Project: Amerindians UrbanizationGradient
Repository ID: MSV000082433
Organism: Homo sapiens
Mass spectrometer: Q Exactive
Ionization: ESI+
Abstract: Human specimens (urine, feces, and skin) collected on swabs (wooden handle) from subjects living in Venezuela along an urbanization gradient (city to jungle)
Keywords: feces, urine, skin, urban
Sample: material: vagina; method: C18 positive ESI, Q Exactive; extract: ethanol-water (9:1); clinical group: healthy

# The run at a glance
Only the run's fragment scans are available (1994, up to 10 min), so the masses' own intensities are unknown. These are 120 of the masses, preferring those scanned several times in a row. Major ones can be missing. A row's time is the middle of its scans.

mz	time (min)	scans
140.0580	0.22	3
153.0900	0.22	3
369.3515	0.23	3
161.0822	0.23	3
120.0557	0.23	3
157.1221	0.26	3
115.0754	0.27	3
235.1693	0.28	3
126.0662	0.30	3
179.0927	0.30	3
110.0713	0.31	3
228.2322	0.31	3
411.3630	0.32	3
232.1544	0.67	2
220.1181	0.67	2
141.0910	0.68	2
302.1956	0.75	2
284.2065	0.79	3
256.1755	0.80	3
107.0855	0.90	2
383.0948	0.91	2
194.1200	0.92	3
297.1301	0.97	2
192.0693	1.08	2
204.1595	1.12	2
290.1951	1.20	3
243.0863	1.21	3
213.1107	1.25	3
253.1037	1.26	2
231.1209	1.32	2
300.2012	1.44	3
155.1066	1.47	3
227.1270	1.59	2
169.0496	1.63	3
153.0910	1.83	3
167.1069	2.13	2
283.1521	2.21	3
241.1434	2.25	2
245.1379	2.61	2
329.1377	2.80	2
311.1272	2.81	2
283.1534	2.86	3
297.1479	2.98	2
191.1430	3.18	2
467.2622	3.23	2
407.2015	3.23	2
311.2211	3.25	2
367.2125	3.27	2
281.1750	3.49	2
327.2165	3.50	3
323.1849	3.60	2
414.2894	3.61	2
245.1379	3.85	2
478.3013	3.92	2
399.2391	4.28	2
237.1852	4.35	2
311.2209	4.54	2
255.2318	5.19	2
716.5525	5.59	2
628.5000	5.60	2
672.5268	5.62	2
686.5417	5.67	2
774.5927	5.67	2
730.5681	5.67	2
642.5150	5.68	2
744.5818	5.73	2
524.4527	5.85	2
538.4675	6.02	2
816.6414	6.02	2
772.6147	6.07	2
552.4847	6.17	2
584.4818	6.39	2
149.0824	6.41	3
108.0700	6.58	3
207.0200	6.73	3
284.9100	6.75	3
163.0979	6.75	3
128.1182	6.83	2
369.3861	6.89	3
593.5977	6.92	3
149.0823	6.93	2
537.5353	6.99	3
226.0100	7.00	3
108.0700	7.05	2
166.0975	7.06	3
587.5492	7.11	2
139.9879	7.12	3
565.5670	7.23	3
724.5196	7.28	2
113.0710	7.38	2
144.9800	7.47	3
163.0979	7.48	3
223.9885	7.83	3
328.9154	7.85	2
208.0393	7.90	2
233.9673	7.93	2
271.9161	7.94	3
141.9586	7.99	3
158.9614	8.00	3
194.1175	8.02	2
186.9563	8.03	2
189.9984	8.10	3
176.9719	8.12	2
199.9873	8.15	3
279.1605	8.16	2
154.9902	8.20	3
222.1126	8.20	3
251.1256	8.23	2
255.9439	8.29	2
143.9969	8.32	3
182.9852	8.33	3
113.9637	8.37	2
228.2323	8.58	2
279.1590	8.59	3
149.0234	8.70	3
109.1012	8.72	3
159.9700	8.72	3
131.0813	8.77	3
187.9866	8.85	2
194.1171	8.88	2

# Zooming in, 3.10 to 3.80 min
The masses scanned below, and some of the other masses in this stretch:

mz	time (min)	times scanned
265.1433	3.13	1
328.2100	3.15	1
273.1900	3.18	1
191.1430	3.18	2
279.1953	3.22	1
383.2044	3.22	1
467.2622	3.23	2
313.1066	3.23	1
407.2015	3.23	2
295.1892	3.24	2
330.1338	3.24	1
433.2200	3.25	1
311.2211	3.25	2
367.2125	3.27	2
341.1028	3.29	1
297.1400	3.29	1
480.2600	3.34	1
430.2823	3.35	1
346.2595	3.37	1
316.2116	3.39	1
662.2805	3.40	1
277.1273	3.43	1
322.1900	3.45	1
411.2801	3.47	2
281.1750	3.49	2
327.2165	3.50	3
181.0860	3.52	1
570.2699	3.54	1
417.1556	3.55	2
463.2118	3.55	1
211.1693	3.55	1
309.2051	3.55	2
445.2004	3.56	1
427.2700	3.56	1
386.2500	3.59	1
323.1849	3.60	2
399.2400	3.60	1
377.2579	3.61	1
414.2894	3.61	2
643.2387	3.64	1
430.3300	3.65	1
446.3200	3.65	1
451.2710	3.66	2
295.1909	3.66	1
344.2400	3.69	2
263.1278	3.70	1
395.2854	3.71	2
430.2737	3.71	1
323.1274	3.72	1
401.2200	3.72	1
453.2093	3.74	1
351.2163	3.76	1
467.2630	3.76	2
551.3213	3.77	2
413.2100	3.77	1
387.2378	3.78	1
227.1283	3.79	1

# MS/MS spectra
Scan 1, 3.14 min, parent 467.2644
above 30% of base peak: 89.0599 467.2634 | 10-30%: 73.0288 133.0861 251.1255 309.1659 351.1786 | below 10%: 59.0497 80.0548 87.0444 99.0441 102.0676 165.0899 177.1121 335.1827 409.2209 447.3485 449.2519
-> Fragments with one fitting formula: 89.0599 C4H9O2+, 87.0444 C4H7O2+, 73.0288 C3H5O2+, 59.0497 C3H7O+. No confident formula. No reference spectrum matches.

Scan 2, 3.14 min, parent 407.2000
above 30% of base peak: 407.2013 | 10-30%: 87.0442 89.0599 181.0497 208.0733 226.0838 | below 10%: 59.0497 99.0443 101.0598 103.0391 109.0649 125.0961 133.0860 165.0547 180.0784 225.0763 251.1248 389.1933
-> Fragments with one fitting formula: 103.0391 C4H7O3+, 99.0443 C5H7O2+, 89.0599 C4H9O2+, 87.0442 C4H7O2+, 59.0497 C3H7O+. No confident formula. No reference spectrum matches.

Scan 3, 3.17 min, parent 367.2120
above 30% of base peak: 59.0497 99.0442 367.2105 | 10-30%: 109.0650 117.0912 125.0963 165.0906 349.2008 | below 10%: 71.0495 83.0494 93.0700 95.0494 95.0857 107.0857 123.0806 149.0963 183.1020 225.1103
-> Ion formula probably C20H31O6+. A better scan would help confirm this. Confidence 0.69.
Peak formulas, by exact mass:
- m/z 59.0497 C3H7O+
- m/z 71.0495 C4H7O+
- m/z 83.0494 C5H7O+
- m/z 93.0700 C7H9+
- m/z 95.0494 C6H7O+
- m/z 95.0857 C7H11+
- m/z 99.0442 C5H7O2+
- m/z 107.0857 C8H11+
- m/z 109.0650 C7H9O+
- m/z 117.0912 C6H13O2+
- m/z 125.0963 C8H13O+
- m/z 149.0963 C10H13O+
- m/z 165.0906 C10H13O2+
- m/z 183.1020 C10H15O3+
- m/z 349.2008 C20H29O5+ (loss of H2O)
- m/z 367.2105 C20H31O6+ precursor

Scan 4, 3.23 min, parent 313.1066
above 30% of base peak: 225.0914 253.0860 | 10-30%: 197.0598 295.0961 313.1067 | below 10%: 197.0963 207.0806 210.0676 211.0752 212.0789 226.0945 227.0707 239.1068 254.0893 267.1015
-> The ion is C18H17O5+. Confidence 1.00.
Peak formulas, by exact mass:
- m/z 197.0598 C13H9O2+
- m/z 225.0914 C15H13O2+ (loss of C3H4O3)
- m/z 253.0860 C16H13O3+ (loss of C2H4O2)
- m/z 267.1015 C17H15O3+ (loss of CH2O2)
- m/z 295.0961 C18H15O4+ (loss of H2O)
- m/z 313.1067 C18H17O5+ precursor

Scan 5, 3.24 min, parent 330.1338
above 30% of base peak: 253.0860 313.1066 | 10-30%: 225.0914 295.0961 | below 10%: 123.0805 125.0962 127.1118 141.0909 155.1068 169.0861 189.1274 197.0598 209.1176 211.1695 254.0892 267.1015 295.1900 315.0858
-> C18H20NO5+; most likely C18H16O5 as [M+NH4]+. No structure assigned. Confidence 0.91.
Structure candidates for C18H16O5 [M+NH4]+, most likely first:
- Combretastatin D-1, O=C1CCc2ccc(O)c(c2)Oc2ccc(cc2)C2OC2CO1 (0.07)
- O=C1CCc2ccc(O)c(c2)Oc2cccc(c2)C2OC2CO1 (0.06)
- Oc1ccc2cc1-c1c(O)cccc1C1OC1COCC1OC21 (0.03)
- none of these (0.84)
Peak formulas, by exact mass:
- m/z 125.0962 C8H13O+
- m/z 127.1118 C8H15O+
- m/z 155.1068 C9H15O2+
- m/z 169.0861 C9H13O3+
- m/z 189.1274 C13H17O+
- m/z 197.0598 C13H9O2+
- m/z 225.0914 C15H13O2+
- m/z 253.0860 C16H13O3+ (loss of C2H7NO2)
- m/z 267.1015 C17H15O3+ (loss of CH5NO2)
- m/z 295.0961 C18H15O4+ (loss of H2O + NH3)
- m/z 313.1066 C18H17O5+ (loss of NH3)

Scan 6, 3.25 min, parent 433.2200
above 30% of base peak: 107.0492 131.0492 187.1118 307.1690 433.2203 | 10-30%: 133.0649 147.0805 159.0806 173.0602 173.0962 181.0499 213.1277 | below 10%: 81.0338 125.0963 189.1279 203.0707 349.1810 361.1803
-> C24H33O7+; most likely C24H32O7 as [M+H]+. No structure assigned. Confidence 0.79.
Peak formulas, by exact mass:
- m/z 81.0338 C5H5O+
- m/z 107.0492 C7H7O+
- m/z 125.0963 C8H13O+
- m/z 131.0492 C9H7O+
- m/z 133.0649 C9H9O+
- m/z 147.0805 C10H11O+
- m/z 159.0806 C11H11O+
- m/z 173.0602 C11H9O2+
- m/z 173.0962 C12H13O+
- m/z 181.0499 C9H9O4+
- m/z 187.1118 C13H15O+
- m/z 189.1279 C13H17O+
- m/z 203.0707 C12H11O3+
- m/z 213.1277 C15H17O+
- m/z 307.1690 C21H23O2+
- m/z 349.1810 C23H25O3+
- m/z 361.1803 C24H25O3+
- m/z 433.2203 C24H33O7+ precursor

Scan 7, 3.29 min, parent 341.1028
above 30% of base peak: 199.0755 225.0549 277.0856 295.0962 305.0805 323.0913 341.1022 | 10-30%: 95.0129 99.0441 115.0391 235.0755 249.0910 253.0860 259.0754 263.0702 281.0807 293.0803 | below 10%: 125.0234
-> C19H17O6+; most likely C19H16O6 as [M+H]+. No structure assigned. Confidence 0.93.
Peak formulas, by exact mass:
- m/z 95.0129 C5H3O2+
- m/z 99.0441 C5H7O2+
- m/z 115.0391 C5H7O3+
- m/z 125.0234 C6H5O3+
- m/z 199.0755 C13H11O2+
- m/z 225.0549 C14H9O3+
- m/z 235.0755 C16H11O2+
- m/z 249.0910 C17H13O2+ (loss of C2H4O4)
- m/z 253.0860 C16H13O3+ (loss of C3H4O3)
- m/z 259.0754 C18H11O2+
- m/z 263.0702 C17H11O3+ (loss of C2H6O3)
- m/z 277.0856 C18H13O3+ (loss of CH2O2 + H2O)
- m/z 281.0807 C17H13O4+ (loss of C2H4O2)
- m/z 293.0803 C18H13O4+ (loss of CH4O2)
- m/z 295.0962 C18H15O4+ (loss of CH2O2)
- m/z 305.0805 C19H13O4+ (loss of 2 H2O)
- m/z 323.0913 C19H15O5+ (loss of H2O)
- m/z 341.1022 C19H17O6+ precursor

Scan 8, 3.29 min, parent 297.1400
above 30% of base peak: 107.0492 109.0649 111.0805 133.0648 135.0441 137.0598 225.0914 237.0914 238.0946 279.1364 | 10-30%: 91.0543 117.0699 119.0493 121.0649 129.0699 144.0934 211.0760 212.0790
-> Fragments with one fitting formula: 129.0699 C10H9+, 117.0699 C9H9+, 91.0543 C7H7+. No confident formula. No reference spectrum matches.

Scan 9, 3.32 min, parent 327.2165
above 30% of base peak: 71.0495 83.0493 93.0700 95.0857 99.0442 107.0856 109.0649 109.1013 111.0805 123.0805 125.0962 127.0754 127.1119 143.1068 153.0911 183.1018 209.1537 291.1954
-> C18H31O5+; most likely C18H30O5 as [M+H]+. No structure assigned. Confidence 0.84.
Peak formulas, by exact mass:
- m/z 71.0495 C4H7O+
- m/z 83.0493 C5H7O+
- m/z 93.0700 C7H9+
- m/z 95.0857 C7H11+
- m/z 99.0442 C5H7O2+
- m/z 107.0856 C8H11+
- m/z 109.0649 C7H9O+
- m/z 109.1013 C8H13+
- m/z 111.0805 C7H11O+
- m/z 125.0962 C8H13O+
- m/z 127.0754 C7H11O2+
- m/z 127.1119 C8H15O+
- m/z 143.1068 C8H15O2+
- m/z 153.0911 C9H13O2+
- m/z 183.1018 C10H15O3+
- m/z 209.1537 C13H21O2+
- m/z 291.1954 C18H27O3+ (loss of 2 H2O)

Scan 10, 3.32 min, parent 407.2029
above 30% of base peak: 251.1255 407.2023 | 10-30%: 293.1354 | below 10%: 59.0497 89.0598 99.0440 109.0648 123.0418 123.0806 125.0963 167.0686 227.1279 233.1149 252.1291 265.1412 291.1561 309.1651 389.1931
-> Candidate ion formulas, none certain: C20H32NaO7+, score 0.16. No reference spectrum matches.

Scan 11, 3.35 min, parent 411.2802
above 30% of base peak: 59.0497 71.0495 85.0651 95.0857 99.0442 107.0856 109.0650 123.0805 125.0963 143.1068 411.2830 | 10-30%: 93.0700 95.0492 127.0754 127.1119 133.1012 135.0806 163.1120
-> Fragments with one fitting formula: 133.1012 C10H13+, 107.0856 C8H11+, 95.0857 C7H11+, 93.0700 C7H9+, 85.0651 C5H9O+, 71.0495 C4H7O+, 59.0497 C3H7O+. No confident formula. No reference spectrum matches.

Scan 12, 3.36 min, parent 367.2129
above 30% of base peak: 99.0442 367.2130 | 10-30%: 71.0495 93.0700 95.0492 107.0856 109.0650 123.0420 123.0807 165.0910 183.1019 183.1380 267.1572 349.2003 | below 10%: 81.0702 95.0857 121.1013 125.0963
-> C20H31O6+; most likely C20H30O6 as [M+H]+. No structure assigned. Confidence 0.80.
Peak formulas, by exact mass:
- m/z 71.0495 C4H7O+
- m/z 81.0702 C6H9+
- m/z 93.0700 C7H9+
- m/z 95.0492 C6H7O+
- m/z 95.0857 C7H11+
- m/z 99.0442 C5H7O2+
- m/z 107.0856 C8H11+
- m/z 109.0650 C7H9O+
- m/z 121.1013 C9H13+
- m/z 125.0963 C8H13O+
- m/z 165.0910 C10H13O2+
- m/z 183.1019 C10H15O3+
- m/z 183.1380 C11H19O2+
- m/z 349.2003 C20H29O5+ (loss of H2O)
- m/z 367.2130 C20H31O6+ precursor

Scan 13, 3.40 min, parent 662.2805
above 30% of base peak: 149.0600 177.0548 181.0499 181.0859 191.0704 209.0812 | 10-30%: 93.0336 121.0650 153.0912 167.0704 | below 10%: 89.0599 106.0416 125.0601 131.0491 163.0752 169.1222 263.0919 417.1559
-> C33H44NO13+; most likely C33H40O13 as [M+NH4]+. No structure assigned. Confidence 1.00.
Peak formulas, by exact mass:
- m/z 89.0599 C4H9O2+
- m/z 93.0336 C6H5O+
- m/z 121.0650 C8H9O+
- m/z 125.0601 C7H9O2+
- m/z 131.0491 C9H7O+
- m/z 149.0600 C9H9O2+
- m/z 153.0912 C9H13O2+
- m/z 163.0752 C10H11O2+
- m/z 167.0704 C9H11O3+
- m/z 169.1222 C10H17O2+
- m/z 177.0548 C10H9O3+
- m/z 181.0499 C9H9O4+
- m/z 181.0859 C10H13O3+
- m/z 191.0704 C11H11O3+
- m/z 209.0812 C11H13O4+
- m/z 263.0919 C14H15O5+
- m/z 417.1559 C22H25O8+

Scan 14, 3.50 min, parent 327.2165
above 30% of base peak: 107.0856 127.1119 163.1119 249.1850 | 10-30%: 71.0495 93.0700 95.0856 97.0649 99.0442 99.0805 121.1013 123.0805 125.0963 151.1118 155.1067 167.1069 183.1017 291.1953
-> C18H31O5+; most likely C18H30O5 as [M+H]+. No structure assigned. Confidence 0.83.
Peak formulas, by exact mass:
- m/z 71.0495 C4H7O+
- m/z 93.0700 C7H9+
- m/z 95.0856 C7H11+
- m/z 97.0649 C6H9O+
- m/z 99.0442 C5H7O2+
- m/z 99.0805 C6H11O+
- m/z 107.0856 C8H11+
- m/z 121.1013 C9H13+
- m/z 125.0963 C8H13O+
- m/z 127.1119 C8H15O+
- m/z 151.1118 C10H15O+
- m/z 155.1067 C9H15O2+
- m/z 163.1119 C11H15O+
- m/z 167.1069 C10H15O2+
- m/z 183.1017 C10H15O3+
- m/z 249.1850 C16H25O2+ (loss of C2H6O3)
- m/z 291.1953 C18H27O3+ (loss of 2 H2O)

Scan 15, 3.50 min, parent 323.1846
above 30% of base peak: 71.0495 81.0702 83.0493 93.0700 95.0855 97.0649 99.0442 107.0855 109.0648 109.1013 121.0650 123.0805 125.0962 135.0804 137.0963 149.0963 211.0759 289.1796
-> Ion formula probably C18H27O5+. A better scan would help confirm this. Confidence 0.72.
Peak formulas, by exact mass:
- m/z 71.0495 C4H7O+
- m/z 81.0702 C6H9+
- m/z 83.0493 C5H7O+
- m/z 93.0700 C7H9+
- m/z 95.0855 C7H11+
- m/z 97.0649 C6H9O+
- m/z 99.0442 C5H7O2+
- m/z 107.0855 C8H11+
- m/z 109.0648 C7H9O+
- m/z 109.1013 C8H13+
- m/z 121.0650 C8H9O+
- m/z 125.0962 C8H13O+
- m/z 135.0804 C9H11O+
- m/z 137.0963 C9H13O+
- m/z 149.0963 C10H13O+

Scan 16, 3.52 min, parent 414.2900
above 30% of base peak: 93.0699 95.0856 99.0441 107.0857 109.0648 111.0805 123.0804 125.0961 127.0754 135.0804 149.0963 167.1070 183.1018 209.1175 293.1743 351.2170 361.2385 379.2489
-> Fragments with one fitting formula: 107.0857 C8H11+, 95.0856 C7H11+, 93.0699 C7H9+. No confident formula. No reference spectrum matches.

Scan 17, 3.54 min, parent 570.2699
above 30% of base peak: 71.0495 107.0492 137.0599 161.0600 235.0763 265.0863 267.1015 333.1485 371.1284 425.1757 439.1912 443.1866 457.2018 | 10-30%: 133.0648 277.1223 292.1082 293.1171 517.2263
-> Candidate ion formulas, none certain: C31H40NO9+, score 0.54. Assuming C31H40NO9+: assigned ions: 457.2018 C29H29O5+, 443.1866 C28H27O5+, 439.1912 C29H27O4+, 425.1757 C28H25O4+, 333.1485 C22H21O3+, 293.1171 C19H17O3+, 277.1223 C19H17O2+, 267.1015 C17H15O3+, 265.0863 C17H13O3+, 235.0763 C16H11O2+, 161.0600 C10H9O2+, 137.0599 C8H9O2+, 133.0648 C9H9O+, 107.0492 C7H7O+, 71.0495 C4H7O+. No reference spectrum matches.

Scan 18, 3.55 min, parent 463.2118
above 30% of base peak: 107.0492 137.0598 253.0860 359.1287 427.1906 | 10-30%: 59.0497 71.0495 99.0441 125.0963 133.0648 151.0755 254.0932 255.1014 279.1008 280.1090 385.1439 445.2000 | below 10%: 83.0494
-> Ion formula probably C28H31O6+. Confidence 0.86.
Peak formulas, by exact mass:
- m/z 59.0497 C3H7O+
- m/z 71.0495 C4H7O+
- m/z 83.0494 C5H7O+
- m/z 99.0441 C5H7O2+
- m/z 107.0492 C7H7O+
- m/z 125.0963 C8H13O+
- m/z 133.0648 C9H9O+
- m/z 137.0598 C8H9O2+
- m/z 151.0755 C9H11O2+
- m/z 253.0860 C16H13O3+
- m/z 254.0932 C16H14O3+•
- m/z 255.1014 C16H15O3+
- m/z 279.1008 C18H15O3+
- m/z 280.1090 C18H16O3+•
- m/z 359.1287 C23H19O4+
- m/z 385.1439 C25H21O4+
- m/z 427.1906 C28H27O4+ (loss of 2 H2O)
- m/z 445.2000 C28H29O5+ (loss of H2O)

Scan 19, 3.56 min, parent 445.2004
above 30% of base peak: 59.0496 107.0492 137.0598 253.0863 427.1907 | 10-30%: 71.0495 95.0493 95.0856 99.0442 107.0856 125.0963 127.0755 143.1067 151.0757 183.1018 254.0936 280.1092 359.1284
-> Ion formula probably C28H29O5+. This ion alone may not settle the call. Confidence 0.83.
Peak formulas, by exact mass:
- m/z 59.0496 C3H7O+
- m/z 71.0495 C4H7O+
- m/z 95.0493 C6H7O+
- m/z 95.0856 C7H11+
- m/z 99.0442 C5H7O2+
- m/z 107.0492 C7H7O+
- m/z 107.0856 C8H11+
- m/z 125.0963 C8H13O+
- m/z 127.0755 C7H11O2+
- m/z 137.0598 C8H9O2+
- m/z 143.1067 C8H15O2+
- m/z 151.0757 C9H11O2+
- m/z 183.1018 C10H15O3+
- m/z 253.0863 C16H13O3+
- m/z 254.0936 C16H14O3+•
- m/z 280.1092 C18H16O3+•
- m/z 359.1284 C23H19O4+ (loss of C5H10O)
- m/z 427.1907 C28H27O4+ (loss of H2O)

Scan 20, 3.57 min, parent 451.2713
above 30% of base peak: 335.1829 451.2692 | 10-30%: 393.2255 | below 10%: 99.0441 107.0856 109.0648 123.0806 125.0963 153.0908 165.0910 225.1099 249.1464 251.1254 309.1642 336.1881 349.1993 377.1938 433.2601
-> Ion formula probably C25H39O7+. A better scan would help confirm this.

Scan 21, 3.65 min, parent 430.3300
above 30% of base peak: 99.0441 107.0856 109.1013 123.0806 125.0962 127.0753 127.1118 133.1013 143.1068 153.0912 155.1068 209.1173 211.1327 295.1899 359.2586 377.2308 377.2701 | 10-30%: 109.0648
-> Fragments with one fitting formula: 133.1013 C10H13+, 109.1013 C8H13+, 107.0856 C8H11+. Candidate ion formulas, none certain: C27H44NO3+, score 0.29. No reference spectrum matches.

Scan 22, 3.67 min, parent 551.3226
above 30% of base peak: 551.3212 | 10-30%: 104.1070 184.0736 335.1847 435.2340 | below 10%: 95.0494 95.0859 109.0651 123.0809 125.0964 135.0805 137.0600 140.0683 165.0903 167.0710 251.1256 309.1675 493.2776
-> Fragments with one fitting formula: 125.0964 C8H13O+, 109.0651 C7H9O+, 104.1070 C5H14NO+, 95.0859 C7H11+, 95.0494 C6H7O+. No confident formula. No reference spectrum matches.

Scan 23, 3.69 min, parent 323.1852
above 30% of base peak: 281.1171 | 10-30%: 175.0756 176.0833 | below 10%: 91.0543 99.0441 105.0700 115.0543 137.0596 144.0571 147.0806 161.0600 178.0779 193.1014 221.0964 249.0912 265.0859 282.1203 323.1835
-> The ion is C18H27O5+. A better scan would help confirm this. Some main peaks are unassigned, so the spectrum may be mixed.

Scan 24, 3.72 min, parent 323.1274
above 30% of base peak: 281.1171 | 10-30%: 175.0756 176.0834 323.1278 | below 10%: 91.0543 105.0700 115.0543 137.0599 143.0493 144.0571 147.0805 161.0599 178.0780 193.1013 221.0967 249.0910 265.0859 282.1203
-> The ion is C20H19O4+. Confidence 0.99.
Peak formulas, by exact mass:
- m/z 161.0599 C10H9O2+
- m/z 175.0756 C11H11O2+
- m/z 176.0834 C11H12O2+•
- m/z 193.1013 C15H13+
- m/z 221.0967 C16H13O+
- m/z 249.0910 C17H13O2+ (loss of C3H6O2)
- m/z 265.0859 C17H13O3+ (loss of C3H6O)
- m/z 281.1171 C18H17O3+ (loss of C2H2O)
- m/z 323.1278 C20H19O4+ precursor

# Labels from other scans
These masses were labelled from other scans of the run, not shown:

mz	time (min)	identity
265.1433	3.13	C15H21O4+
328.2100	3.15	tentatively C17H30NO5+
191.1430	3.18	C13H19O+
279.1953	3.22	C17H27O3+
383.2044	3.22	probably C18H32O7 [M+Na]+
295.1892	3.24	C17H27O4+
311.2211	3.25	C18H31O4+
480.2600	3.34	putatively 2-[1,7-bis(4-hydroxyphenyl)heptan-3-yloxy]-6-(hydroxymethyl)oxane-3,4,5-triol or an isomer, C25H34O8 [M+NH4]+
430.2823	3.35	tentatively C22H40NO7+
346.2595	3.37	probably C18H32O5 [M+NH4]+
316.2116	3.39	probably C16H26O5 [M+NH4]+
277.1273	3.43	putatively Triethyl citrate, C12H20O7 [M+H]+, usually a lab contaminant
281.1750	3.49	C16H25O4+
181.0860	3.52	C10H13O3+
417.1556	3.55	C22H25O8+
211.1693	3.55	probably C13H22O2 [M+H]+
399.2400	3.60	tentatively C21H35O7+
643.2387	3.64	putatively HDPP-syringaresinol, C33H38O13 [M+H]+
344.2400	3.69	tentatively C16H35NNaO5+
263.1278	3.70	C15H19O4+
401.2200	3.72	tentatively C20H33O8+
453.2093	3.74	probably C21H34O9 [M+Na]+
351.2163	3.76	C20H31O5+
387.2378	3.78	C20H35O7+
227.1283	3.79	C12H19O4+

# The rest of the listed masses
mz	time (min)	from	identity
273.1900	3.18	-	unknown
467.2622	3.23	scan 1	unknown
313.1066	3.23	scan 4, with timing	probably [M+H]+ of the molecule that gives 330.1338 (C18H16O5)
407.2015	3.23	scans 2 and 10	unknown
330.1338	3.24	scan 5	probably C18H16O5 [M+NH4]+
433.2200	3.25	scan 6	probably C24H32O7 [M+H]+
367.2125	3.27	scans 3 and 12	probably C20H30O6 [M+H]+
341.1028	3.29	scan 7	probably C19H16O6 [M+H]+
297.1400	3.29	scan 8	unknown
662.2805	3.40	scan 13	probably C33H40O13 [M+NH4]+
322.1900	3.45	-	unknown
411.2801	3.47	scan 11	unknown
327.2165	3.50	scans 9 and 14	probably C18H30O5 [M+H]+
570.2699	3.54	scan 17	unknown
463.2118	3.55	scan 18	tentatively C28H31O6+
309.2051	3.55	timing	probably [M+H-H2O]+ of the molecule that gives 327.2165 (C18H30O5)
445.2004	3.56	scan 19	tentatively C28H29O5+
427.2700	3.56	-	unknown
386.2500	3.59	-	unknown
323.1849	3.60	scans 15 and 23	tentatively C18H27O5+
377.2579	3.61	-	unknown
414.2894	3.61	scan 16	unknown
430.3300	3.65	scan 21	unknown
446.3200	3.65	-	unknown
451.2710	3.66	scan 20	tentatively C25H39O7+
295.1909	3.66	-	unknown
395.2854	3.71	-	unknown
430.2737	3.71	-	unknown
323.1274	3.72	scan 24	C20H19O4+
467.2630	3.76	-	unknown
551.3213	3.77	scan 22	unknown
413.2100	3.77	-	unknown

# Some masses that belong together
- At 3.24 min, 2 masses probably come from one molecule, C18H16O5: 330.1338 [M+NH4]+ and 313.1066 [M+H]+.
- At 3.50 min, 2 masses probably come from one molecule, C18H30O5: 327.2165 [M+H]+ and 309.2051 [M+H-H2O]+.